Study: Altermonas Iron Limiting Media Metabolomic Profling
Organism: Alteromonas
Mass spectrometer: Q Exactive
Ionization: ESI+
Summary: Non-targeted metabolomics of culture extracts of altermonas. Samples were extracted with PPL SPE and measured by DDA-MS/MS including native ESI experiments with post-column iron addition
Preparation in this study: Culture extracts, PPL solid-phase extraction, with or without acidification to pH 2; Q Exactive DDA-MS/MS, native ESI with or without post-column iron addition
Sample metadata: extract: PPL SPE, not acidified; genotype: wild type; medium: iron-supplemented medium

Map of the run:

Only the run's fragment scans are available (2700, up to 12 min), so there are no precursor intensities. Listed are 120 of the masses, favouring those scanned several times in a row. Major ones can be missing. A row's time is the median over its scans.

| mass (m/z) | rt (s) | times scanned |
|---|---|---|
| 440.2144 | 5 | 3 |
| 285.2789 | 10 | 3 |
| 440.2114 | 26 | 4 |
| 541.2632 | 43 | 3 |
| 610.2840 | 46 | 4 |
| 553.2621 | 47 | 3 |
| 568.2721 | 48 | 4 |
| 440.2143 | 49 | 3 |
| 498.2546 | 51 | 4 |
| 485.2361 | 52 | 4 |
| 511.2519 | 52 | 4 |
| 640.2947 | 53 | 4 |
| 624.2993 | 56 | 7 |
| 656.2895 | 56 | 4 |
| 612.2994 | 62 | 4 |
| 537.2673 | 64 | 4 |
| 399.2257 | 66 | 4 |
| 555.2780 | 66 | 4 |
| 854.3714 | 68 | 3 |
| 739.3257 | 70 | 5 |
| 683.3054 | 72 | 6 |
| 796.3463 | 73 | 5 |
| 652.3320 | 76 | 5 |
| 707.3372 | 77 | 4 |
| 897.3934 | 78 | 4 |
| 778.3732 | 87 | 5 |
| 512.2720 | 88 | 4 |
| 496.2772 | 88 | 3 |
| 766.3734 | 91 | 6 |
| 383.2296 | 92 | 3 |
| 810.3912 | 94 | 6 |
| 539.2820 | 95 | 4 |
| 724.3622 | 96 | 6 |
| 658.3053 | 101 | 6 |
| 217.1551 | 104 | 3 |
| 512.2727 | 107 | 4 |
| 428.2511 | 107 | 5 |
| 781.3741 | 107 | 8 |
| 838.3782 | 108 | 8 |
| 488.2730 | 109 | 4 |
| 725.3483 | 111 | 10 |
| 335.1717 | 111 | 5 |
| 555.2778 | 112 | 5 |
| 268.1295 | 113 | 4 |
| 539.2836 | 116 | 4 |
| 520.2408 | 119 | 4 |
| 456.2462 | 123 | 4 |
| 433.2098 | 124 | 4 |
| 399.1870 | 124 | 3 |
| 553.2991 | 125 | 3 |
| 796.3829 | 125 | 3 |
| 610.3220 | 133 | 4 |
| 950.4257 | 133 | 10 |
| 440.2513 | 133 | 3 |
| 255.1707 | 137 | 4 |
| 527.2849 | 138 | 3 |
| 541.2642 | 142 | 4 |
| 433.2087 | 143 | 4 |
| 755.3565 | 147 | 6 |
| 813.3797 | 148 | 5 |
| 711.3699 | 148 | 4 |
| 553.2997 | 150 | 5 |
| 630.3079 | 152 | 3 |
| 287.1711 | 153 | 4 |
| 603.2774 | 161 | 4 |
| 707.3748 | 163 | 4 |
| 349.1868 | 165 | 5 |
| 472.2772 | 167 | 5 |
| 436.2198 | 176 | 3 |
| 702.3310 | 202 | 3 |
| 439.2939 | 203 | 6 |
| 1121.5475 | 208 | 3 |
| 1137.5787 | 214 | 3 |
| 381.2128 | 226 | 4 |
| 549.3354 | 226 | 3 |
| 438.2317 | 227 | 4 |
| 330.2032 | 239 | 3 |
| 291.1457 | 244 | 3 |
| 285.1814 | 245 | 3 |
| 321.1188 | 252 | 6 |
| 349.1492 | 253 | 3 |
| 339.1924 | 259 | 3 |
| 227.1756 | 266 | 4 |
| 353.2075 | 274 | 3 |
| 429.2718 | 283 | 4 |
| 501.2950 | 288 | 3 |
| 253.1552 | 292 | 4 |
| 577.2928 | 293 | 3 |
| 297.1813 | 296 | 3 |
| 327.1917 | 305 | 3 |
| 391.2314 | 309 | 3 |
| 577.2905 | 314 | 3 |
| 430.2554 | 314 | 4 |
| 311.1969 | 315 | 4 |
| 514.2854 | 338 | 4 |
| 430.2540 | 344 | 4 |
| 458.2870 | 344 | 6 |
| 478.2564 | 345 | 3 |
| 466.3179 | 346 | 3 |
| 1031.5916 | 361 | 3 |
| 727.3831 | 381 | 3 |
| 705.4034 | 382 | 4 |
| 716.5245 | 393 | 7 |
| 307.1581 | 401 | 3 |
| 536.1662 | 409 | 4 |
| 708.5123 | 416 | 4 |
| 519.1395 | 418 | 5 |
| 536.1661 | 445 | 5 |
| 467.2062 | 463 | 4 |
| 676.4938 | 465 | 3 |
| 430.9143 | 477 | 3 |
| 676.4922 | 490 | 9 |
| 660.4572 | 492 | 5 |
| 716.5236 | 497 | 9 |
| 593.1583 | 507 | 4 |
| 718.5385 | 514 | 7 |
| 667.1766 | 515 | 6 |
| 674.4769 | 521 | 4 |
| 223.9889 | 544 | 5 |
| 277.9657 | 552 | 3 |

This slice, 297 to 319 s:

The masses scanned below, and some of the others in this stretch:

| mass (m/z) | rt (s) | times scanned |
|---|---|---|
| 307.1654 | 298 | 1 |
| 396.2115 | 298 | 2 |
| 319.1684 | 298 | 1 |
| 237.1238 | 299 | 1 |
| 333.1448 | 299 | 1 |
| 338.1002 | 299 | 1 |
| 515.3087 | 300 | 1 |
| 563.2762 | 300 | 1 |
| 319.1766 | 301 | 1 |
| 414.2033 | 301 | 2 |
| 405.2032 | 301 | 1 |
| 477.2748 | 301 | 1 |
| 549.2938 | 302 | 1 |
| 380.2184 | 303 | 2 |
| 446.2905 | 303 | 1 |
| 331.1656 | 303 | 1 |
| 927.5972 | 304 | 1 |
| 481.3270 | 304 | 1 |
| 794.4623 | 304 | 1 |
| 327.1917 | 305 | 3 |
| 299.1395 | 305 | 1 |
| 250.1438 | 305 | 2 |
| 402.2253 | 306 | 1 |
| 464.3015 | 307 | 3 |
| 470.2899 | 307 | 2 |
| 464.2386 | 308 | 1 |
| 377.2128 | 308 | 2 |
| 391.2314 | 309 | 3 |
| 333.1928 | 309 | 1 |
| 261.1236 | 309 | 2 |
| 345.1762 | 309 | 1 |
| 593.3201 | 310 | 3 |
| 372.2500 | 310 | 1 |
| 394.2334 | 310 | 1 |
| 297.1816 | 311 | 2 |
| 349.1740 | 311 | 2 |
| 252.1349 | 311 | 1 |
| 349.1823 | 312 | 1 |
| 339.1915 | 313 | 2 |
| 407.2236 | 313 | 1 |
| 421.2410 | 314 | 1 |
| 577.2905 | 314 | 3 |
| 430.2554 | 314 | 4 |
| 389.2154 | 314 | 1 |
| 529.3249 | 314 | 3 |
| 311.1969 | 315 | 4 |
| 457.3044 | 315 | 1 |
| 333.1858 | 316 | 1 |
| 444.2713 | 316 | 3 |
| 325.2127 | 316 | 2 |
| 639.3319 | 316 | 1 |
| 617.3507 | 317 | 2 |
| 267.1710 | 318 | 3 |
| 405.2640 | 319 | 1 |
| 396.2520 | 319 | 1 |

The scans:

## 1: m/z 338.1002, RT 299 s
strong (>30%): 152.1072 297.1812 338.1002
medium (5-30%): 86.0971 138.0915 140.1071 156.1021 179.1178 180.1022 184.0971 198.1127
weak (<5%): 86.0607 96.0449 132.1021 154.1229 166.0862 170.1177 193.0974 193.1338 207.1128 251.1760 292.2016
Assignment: The ion is C17H17NNaO5+. This ion alone may not settle the call.

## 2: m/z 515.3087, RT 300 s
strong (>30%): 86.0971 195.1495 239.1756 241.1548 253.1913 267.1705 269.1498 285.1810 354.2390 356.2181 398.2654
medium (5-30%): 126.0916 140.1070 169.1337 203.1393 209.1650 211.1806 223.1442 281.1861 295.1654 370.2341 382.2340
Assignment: Formula candidates: C24H43N4O8+ 0.11. Small ions: 126.0916 C7H12NO+, 86.0971 C5H12N+. Commonly read as 86.0971 (leucine or isoleucine immonium), though other structures fit.

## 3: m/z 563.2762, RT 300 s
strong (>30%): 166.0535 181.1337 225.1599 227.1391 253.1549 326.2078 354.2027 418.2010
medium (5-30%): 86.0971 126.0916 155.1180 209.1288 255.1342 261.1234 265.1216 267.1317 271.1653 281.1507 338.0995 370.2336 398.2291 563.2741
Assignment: Formula candidates: C32H39N2O7+ 0.20. Small ions: 126.0916 C7H12NO+, 86.0971 C5H12N+.

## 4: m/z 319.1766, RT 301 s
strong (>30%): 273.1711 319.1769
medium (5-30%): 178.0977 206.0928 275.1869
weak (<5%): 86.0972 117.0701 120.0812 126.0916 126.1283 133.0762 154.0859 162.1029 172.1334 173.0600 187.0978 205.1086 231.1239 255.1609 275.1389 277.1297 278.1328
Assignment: Ion C16H23N4O3+, likely [M+H]+ of C16H22N4O3; structure open.
Fragment ions:
  319.1769 C16H23N4O3+ precursor
  277.1297 C13H17N4O3+ (C3H6 lost)
  275.1869 C15H23N4O+ (CO2 lost)
  273.1711 C15H21N4O+ (CH2O2 lost)
  255.1609 C15H19N4+ (CH2O2 + H2O lost)
  206.0928 C10H12N3O2+
  205.1086 C10H13N4O+
  178.0977 C9H12N3O+
  173.0600 C11H9O2+
  172.1334 C9H18NO2+
  162.1029 C9H12N3+
  133.0762 C8H9N2+
  126.0916 C7H12NO+
  86.0972 C5H12N+

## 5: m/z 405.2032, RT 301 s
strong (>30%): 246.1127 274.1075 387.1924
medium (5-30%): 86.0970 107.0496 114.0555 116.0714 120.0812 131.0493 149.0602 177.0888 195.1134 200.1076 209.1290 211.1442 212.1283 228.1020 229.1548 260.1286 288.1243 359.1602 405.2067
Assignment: Ion formula probably C21H29N2O6+.
Fragment ions:
  405.2067 C21H29N2O6+ precursor
  387.1924 C21H27N2O5+ (H2O lost)
  359.1602 C19H23N2O5+ (C2H6O lost)
  288.1243 C16H18NO4+
  274.1075 C15H16NO4+
  260.1286 C15H18NO3+
  246.1127 C14H16NO3+
  229.1548 C11H21N2O3+
  228.1020 C14H14NO2+
  212.1283 C11H18NO3+
  211.1442 C11H19N2O2+
  209.1290 C11H17N2O2+
  200.1076 C13H14NO+
  195.1134 C10H15N2O2+
  149.0602 C9H9O2+
  131.0493 C9H7O+
  120.0812 C8H10N+
  116.0714 C5H10NO2+
  114.0555 C5H8NO2+
  107.0496 C7H7O+
  86.0970 C5H12N+

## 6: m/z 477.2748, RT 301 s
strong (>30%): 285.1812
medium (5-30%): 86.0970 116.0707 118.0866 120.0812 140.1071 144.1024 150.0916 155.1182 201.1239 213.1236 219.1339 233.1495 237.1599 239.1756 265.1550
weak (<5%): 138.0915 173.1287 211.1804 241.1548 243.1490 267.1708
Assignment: Formula candidates: C29H37N2O4+ 0.43. Small ions: 155.1182 C8H15N2O+, 150.0916 C9H12NO+, 144.1024 C7H14NO2+, 120.0812 C8H10N+, 118.0866 C5H12NO2+, 116.0707 C5H10NO2+, 86.0970 C5H12N+. Commonly read as 120.0812 (phenylalanine immonium), though other structures fit.

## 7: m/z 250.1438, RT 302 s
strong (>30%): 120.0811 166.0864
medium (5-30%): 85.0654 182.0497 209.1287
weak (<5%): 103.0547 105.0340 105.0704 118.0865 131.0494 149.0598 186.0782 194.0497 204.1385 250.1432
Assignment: The ion is C14H20NO3+.
Fragment ions:
  250.1432 C14H20NO3+ precursor
  166.0864 C9H12NO2+ (C5H8O lost)
  120.0811 C8H10N+
  85.0654 C5H9O+

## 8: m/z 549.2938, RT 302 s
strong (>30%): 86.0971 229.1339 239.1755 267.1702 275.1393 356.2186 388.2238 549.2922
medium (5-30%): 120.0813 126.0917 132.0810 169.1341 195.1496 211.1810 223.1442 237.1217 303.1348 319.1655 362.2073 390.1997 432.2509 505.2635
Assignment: Small ions: 169.1341 C9H17N2O+, 132.0810 C9H10N+, 126.0917 C7H12NO+, 120.0813 C8H10N+, 86.0971 C5H12N+. Commonly read as 120.0813 (phenylalanine immonium), 86.0971 (leucine or isoleucine immonium), though other structures fit.

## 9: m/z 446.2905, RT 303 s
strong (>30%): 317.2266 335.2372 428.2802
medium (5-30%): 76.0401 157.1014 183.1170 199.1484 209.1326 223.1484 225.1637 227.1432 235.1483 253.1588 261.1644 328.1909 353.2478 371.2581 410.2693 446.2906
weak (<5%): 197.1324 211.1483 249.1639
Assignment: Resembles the [M+H-H2O]+ spectrum of glycocholic acid (CC(CCC(=O)NCC(=O)O)C1CCC2C3C(O)CC4CC(O)CCC4(C)C3CC(O)C12C, m/z 448.3057); the precursor differs by -H2. That gives C26H40NO5+. The link is tentative.
Fragment ions:
  446.2906 C26H40NO5+ precursor
  428.2802 C26H38NO4+ (H2O lost)
  410.2693 C26H36NO3+ (2 H2O lost)
  353.2478 C24H33O2+ (C2H7NO3 lost)
  335.2372 C24H31O+
  317.2266 C24H29+
  235.1483 C18H19+
  227.1432 C16H19O+
  225.1637 C17H21+
  223.1484 C17H19+
  211.1483 C16H19+
  209.1326 C16H17+
  199.1484 C15H19+
  197.1324 C15H17+
  183.1170 C14H15+
  157.1014 C12H13+
  76.0401 C2H6NO2+

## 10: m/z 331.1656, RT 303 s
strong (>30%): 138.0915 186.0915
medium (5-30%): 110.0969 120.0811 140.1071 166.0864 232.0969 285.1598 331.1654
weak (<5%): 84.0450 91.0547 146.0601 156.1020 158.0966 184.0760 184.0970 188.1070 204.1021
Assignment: The ion is C18H23N2O4+.
Fragment ions:
  331.1654 C18H23N2O4+ precursor
  285.1598 C17H21N2O2+ (CH2O2 lost)
  232.0969 C13H14NO3+ (C5H9NO lost)
  186.0915 C12H12NO+
  166.0864 C9H12NO2+
  140.1071 C8H14NO+
  138.0915 C8H12NO+
  120.0811 C8H10N+
  110.0969 C7H12N+

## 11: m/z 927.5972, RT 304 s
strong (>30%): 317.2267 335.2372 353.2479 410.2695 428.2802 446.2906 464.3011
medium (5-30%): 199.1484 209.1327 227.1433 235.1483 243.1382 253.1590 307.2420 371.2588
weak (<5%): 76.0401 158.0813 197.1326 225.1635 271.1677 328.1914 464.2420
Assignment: The ion is C52H83N2O12+. Class: Steroids and steroid derivatives.
Fragment ions:
  464.3011 C26H42NO6+
  446.2906 C26H40NO5+
  428.2802 C26H38NO4+
  410.2695 C26H36NO3+
  371.2588 C24H35O3+
  353.2479 C24H33O2+
  335.2372 C24H31O+
  328.1914 C20H26NO3+
  317.2267 C24H29+
  307.2420 C23H31+
  253.1590 C18H21O+
  243.1382 C16H19O2+
  235.1483 C18H19+
  227.1433 C16H19O+
  225.1635 C17H21+
  209.1327 C16H17+
  199.1484 C15H19+
  76.0401 C2H6NO2+

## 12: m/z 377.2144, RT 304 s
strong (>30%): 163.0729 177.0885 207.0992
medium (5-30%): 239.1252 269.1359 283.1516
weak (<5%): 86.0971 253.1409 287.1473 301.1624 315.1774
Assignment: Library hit: COCN(CO)c1nc(N(COC)COC)nc(N(COC)COC)n1; C14H28N6O6; [M+H]+.
Fragment ions:
  301.1624 C11H21N6O4+ (C3H8O2 lost)
  287.1473 C10H19N6O4+ (C4H10O2 lost)
  283.1516 C11H19N6O3+
  253.1409 C9H21N2O6+
  239.1252 C8H19N2O6+
  207.0992 C8H11N6O+
  177.0885 C7H9N6+
  163.0729 C6H7N6+

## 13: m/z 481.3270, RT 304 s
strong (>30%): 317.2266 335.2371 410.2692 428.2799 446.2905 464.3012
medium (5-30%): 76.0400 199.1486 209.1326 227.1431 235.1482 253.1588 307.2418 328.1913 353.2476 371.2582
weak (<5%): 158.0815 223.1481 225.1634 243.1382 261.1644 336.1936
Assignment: Tentatively 7-oxo-glycodeoxycholate, CC(CCC(=O)NCC(=O)O)C1CCC2C3C(=O)CC4CC(O)CCC4(C)C3CC(O)C12C (C26H41NO6, [M+NH4]+).
Fragment ions:
  464.3012 C26H42NO6+ (NH3 lost)
  446.2905 C26H40NO5+ (H2O + NH3 lost)
  428.2799 C26H38NO4+ (2 H2O + NH3 lost)
  410.2692 C26H36NO3+
  371.2582 C24H35O3+
  353.2476 C24H33O2+
  335.2371 C24H31O+
  317.2266 C24H29+
  307.2418 C23H31+
  261.1644 C20H21+
  253.1588 C18H21O+
  243.1382 C16H19O2+
  235.1482 C18H19+
  227.1431 C16H19O+
  223.1481 C17H19+
  209.1326 C16H17+
  199.1486 C15H19+
  158.0815 C7H12NO3+
  76.0400 C2H6NO2+
Ranked candidates for C26H41NO6 [M+NH4]+:
  7-oxo-glycodeoxycholate, CC(CCC(=O)NCC(=O)O)C1CCC2C3C(=O)CC4CC(O)CCC4(C)C3CC(O)C12C: 0.61
  other: 0.39

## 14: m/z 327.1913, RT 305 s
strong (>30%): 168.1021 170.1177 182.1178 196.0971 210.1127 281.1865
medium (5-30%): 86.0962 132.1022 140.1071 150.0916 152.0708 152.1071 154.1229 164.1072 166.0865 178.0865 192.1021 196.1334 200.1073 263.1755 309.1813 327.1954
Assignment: Ion C16H27N2O5+, likely [M+H]+ of C16H26N2O5; structure open.
Fragment ions:
  327.1954 C16H27N2O5+ precursor
  309.1813 C16H25N2O4+ (H2O lost)
  281.1865 C15H25N2O3+ (CH2O2 lost)
  263.1755 C15H23N2O2+ (CH2O2 + H2O lost)
  210.1127 C11H16NO3+
  200.1073 C13H14NO+
  196.1334 C11H18NO2+
  196.0971 C10H14NO3+
  192.1021 C11H14NO2+
  182.1178 C10H16NO2+
  178.0865 C10H12NO2+
  170.1177 C9H16NO2+
  168.1021 C9H14NO2+
  166.0865 C9H12NO2+
  164.1072 C10H14NO+
  154.1229 C9H16NO+
  152.1071 C9H14NO+
  152.0708 C8H10NO2+
  150.0916 C9H12NO+
  140.1071 C8H14NO+
  132.1022 C6H14NO2+
  86.0962 C5H12N+

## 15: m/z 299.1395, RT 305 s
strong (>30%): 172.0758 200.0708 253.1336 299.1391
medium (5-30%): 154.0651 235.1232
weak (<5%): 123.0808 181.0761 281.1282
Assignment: Ion C17H19N2O3+, likely [M+H]+ of C17H18N2O3; structure open. Class: Carboxylic acids and derivatives.
Fragment ions:
  299.1391 C17H19N2O3+ precursor
  253.1336 C16H17N2O+ (CH2O2 lost)
  235.1232 C16H15N2+ (CH2O2 + H2O lost)
  200.0708 C12H10NO2+ (C5H9NO lost)
  172.0758 C11H10NO+
  154.0651 C11H8N+
Ranked candidates for C17H18N2O3 [M+H]+:
  CC(C)C(NC(=O)c1cccc(-c2ccccc2)n1)C(=O)O (in silico): 0.13
  other: 0.87

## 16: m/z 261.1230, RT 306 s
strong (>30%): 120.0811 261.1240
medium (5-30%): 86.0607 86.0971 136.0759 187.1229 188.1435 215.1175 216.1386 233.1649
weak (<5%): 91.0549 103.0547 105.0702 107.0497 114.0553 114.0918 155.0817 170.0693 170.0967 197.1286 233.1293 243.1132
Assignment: The ion is C14H17N2O3+. Class: Carboxylic acids and derivatives.
Fragment ions:
  261.1240 C14H17N2O3+ precursor
  215.1175 C13H15N2O+ (CH2O2 lost)
  187.1229 C12H15N2+ (C2H2O3 lost)
  136.0759 C8H10NO+
  120.0811 C8H10N+
  86.0971 C5H12N+
  86.0607 C4H8NO+

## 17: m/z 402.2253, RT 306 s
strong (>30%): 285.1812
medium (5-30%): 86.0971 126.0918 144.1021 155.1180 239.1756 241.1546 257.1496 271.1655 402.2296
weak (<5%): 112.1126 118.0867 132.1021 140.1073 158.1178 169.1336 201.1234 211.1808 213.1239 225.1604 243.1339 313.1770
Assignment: Small ions: 126.0918 C7H12NO+, 86.0971 C5H12N+.

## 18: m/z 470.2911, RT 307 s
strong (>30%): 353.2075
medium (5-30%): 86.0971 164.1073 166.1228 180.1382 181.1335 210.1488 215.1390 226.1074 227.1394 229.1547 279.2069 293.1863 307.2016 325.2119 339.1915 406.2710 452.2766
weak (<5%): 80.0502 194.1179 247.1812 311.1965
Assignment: Small ions: 164.1073 C10H14NO+, 86.0971 C5H12N+. Commonly read as 86.0971 (leucine or isoleucine immonium), though other structures fit.

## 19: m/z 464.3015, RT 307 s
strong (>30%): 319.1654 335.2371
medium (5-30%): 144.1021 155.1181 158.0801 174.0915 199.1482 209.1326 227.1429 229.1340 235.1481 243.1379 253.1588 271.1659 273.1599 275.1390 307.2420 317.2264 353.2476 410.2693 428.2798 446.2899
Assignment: Comes out with scan 13, and the two masses fit one molecule, C26H41NO6, as [M+NH4]+ there and [M+H]+ here. The ion is then C26H42NO6+.
Fragment ions:
  446.2899 C26H40NO5+ (H2O lost)
  428.2798 C26H38NO4+ (2 H2O lost)
  410.2693 C26H36NO3+ (3 H2O lost)
  353.2476 C24H33O2+
  335.2371 C24H31O+
  317.2264 C24H29+
  307.2420 C23H31+
  253.1588 C18H21O+
  243.1379 C16H19O2+
  235.1481 C18H19+
  227.1429 C16H19O+
  209.1326 C16H17+
  199.1482 C15H19+
  174.0915 C11H12NO+
  144.1021 C7H14NO2+

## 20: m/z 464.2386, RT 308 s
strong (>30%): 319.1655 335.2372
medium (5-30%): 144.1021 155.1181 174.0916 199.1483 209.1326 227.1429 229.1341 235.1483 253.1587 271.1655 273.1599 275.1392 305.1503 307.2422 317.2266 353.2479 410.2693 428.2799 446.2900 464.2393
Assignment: Small ions: 155.1181 C8H15N2O+, 144.1021 C7H14NO2+.

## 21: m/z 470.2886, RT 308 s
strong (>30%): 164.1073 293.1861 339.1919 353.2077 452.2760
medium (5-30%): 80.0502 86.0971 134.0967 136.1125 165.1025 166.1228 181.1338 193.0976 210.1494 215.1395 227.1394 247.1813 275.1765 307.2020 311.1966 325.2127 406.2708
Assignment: Formula candidates: C23H40N3O7+ 0.14. Small ions: 165.1025 C9H13N2O+, 164.1073 C10H14NO+, 136.1125 C9H14N+, 134.0967 C9H12N+, 86.0971 C5H12N+, 80.0502 C5H6N+. Commonly read as 86.0971 (leucine or isoleucine immonium), though other structures fit.

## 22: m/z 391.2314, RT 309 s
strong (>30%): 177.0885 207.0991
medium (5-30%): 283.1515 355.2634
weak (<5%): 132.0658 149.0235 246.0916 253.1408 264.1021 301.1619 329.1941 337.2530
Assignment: [M+H]+ of Hexa(methoxymethyl)melamine (C15H30N6O6); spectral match. COCN(COC)c1nc(N(COC)COC)nc(N(COC)COC)n1 Regioisomers cannot be ruled out by MS2.
Fragment ions:
  329.1941 C13H25N6O4+ (C2H6O2 lost)
  301.1619 C11H21N6O4+ (C4H10O2 lost)
  253.1408 C9H21N2O6+
  207.0991 C8H11N6O+
  177.0885 C7H9N6+

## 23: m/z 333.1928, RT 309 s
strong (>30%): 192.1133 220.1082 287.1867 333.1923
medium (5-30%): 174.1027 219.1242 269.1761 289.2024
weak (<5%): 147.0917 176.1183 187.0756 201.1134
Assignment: Ion C17H25N4O3+, likely [M+H]+ of C17H24N4O3; structure open. Class: Carboxylic acids and derivatives.
Fragment ions:
  333.1923 C17H25N4O3+ precursor
  289.2024 C16H25N4O+ (CO2 lost)
  287.1867 C16H23N4O+ (CH2O2 lost)
  269.1761 C16H21N4+ (CH2O2 + H2O lost)
  220.1082 C11H14N3O2+
  219.1242 C11H15N4O+
  192.1133 C10H14N3O+
  174.1027 C10H12N3+

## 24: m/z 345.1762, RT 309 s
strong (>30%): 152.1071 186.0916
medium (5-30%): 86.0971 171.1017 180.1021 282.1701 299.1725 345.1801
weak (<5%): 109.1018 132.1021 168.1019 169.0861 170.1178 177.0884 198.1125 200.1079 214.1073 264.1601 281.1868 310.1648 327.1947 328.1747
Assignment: Formula candidates: C14H25N4O6+ 0.21. Small ions: 86.0971 C5H12N+.

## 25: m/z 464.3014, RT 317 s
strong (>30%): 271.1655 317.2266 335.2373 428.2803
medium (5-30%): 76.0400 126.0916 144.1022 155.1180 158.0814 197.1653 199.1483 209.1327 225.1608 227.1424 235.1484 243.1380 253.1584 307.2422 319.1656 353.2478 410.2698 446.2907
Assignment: This mass peaks at the same time as that of scan 13, and together they fit one molecule, C26H41NO6, as [M+NH4]+ there and [M+H]+ here. That would make the ion C26H42NO6+.
Fragment ions:
  446.2907 C26H40NO5+ (H2O lost)
  428.2803 C26H38NO4+ (2 H2O lost)
  410.2698 C26H36NO3+ (3 H2O lost)
  353.2478 C24H33O2+
  335.2373 C24H31O+
  317.2266 C24H29+
  307.2422 C23H31+
  253.1584 C18H21O+
  243.1380 C16H19O2+
  235.1484 C18H19+
  227.1424 C16H19O+
  209.1327 C16H17+
  199.1483 C15H19+
  158.0814 C7H12NO3+
  144.1022 C7H14NO2+
  126.0916 C7H12NO+
  76.0400 C2H6NO2+

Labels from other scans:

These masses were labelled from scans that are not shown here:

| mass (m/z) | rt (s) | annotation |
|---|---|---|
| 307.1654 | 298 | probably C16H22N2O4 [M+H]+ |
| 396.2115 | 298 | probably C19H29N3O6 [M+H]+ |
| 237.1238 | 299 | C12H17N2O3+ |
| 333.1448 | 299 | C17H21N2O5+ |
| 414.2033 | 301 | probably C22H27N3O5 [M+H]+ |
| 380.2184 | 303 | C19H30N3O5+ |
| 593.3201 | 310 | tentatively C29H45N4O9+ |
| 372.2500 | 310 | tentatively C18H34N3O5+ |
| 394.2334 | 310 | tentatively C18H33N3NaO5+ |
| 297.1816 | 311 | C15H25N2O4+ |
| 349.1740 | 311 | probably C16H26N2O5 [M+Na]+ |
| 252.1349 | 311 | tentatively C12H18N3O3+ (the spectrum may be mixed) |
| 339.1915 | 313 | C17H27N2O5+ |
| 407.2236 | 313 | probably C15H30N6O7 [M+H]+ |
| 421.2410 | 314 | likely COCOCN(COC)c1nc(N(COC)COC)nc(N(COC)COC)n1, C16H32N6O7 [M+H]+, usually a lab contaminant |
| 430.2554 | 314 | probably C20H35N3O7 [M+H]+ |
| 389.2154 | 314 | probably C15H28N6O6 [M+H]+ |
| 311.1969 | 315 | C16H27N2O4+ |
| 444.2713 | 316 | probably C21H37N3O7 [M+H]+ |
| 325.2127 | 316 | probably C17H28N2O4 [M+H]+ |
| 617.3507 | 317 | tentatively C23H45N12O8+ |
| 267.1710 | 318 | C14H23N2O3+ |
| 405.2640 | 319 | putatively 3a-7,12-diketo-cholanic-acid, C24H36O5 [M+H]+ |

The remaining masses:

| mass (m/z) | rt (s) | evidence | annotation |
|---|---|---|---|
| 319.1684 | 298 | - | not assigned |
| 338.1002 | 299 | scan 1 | probably C17H17NNaO5+ |
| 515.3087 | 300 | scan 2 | not assigned |
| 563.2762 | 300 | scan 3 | not assigned |
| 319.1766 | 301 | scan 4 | probably C16H22N4O3 [M+H]+ |
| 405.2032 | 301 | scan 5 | tentatively C21H29N2O6+ |
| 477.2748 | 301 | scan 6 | not assigned |
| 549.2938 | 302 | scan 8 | not assigned |
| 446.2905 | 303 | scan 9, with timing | probably [M+H-H2O]+ of the molecule that gives 481.3270 (tentatively 7-oxo-glycodeoxycholate) |
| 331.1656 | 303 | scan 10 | C18H23N2O4+ |
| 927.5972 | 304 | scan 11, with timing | probably [2M+H]+ of the molecule that gives 481.3270 (tentatively 7-oxo-glycodeoxycholate) |
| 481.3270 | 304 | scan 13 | tentatively 7-oxo-glycodeoxycholate, C26H41NO6 [M+NH4]+ |
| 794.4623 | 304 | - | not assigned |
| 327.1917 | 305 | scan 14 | probably C16H26N2O5 [M+H]+ |
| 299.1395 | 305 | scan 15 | probably C17H18N2O3 [M+H]+ |
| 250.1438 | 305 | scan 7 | C14H20NO3+ |
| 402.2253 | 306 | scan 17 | not assigned |
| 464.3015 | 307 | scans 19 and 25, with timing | probably [M+H]+ of the molecule that gives 481.3270 (tentatively 7-oxo-glycodeoxycholate) |
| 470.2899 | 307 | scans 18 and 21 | not assigned |
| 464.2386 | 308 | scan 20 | not assigned |
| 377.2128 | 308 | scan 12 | putatively COCN(CO)c1nc(N(COC)COC)nc(N(COC)COC)n1, C14H28N6O6 [M+H]+, usually a lab contaminant |
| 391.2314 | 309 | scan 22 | putatively Hexa(methoxymethyl)melamine, C15H30N6O6 [M+H]+, usually a lab contaminant |
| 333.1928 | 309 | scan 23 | probably C17H24N4O3 [M+H]+ |
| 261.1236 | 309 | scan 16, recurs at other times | C14H17N2O3+ (perhaps background, or a peak's tail) |
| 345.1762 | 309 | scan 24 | not assigned |
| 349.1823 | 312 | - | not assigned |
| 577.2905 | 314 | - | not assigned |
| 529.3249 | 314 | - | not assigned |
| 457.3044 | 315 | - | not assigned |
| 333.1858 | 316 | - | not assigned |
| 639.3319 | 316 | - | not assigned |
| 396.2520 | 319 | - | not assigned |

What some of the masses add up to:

- At 304 s, 4 masses probably come from one molecule, tentatively 7-oxo-glycodeoxycholate (C26H41NO6): 481.3270 [M+NH4]+, 464.3015 [M+H]+, 446.2905 [M+H-H2O]+ and 927.5972 [2M+H]+.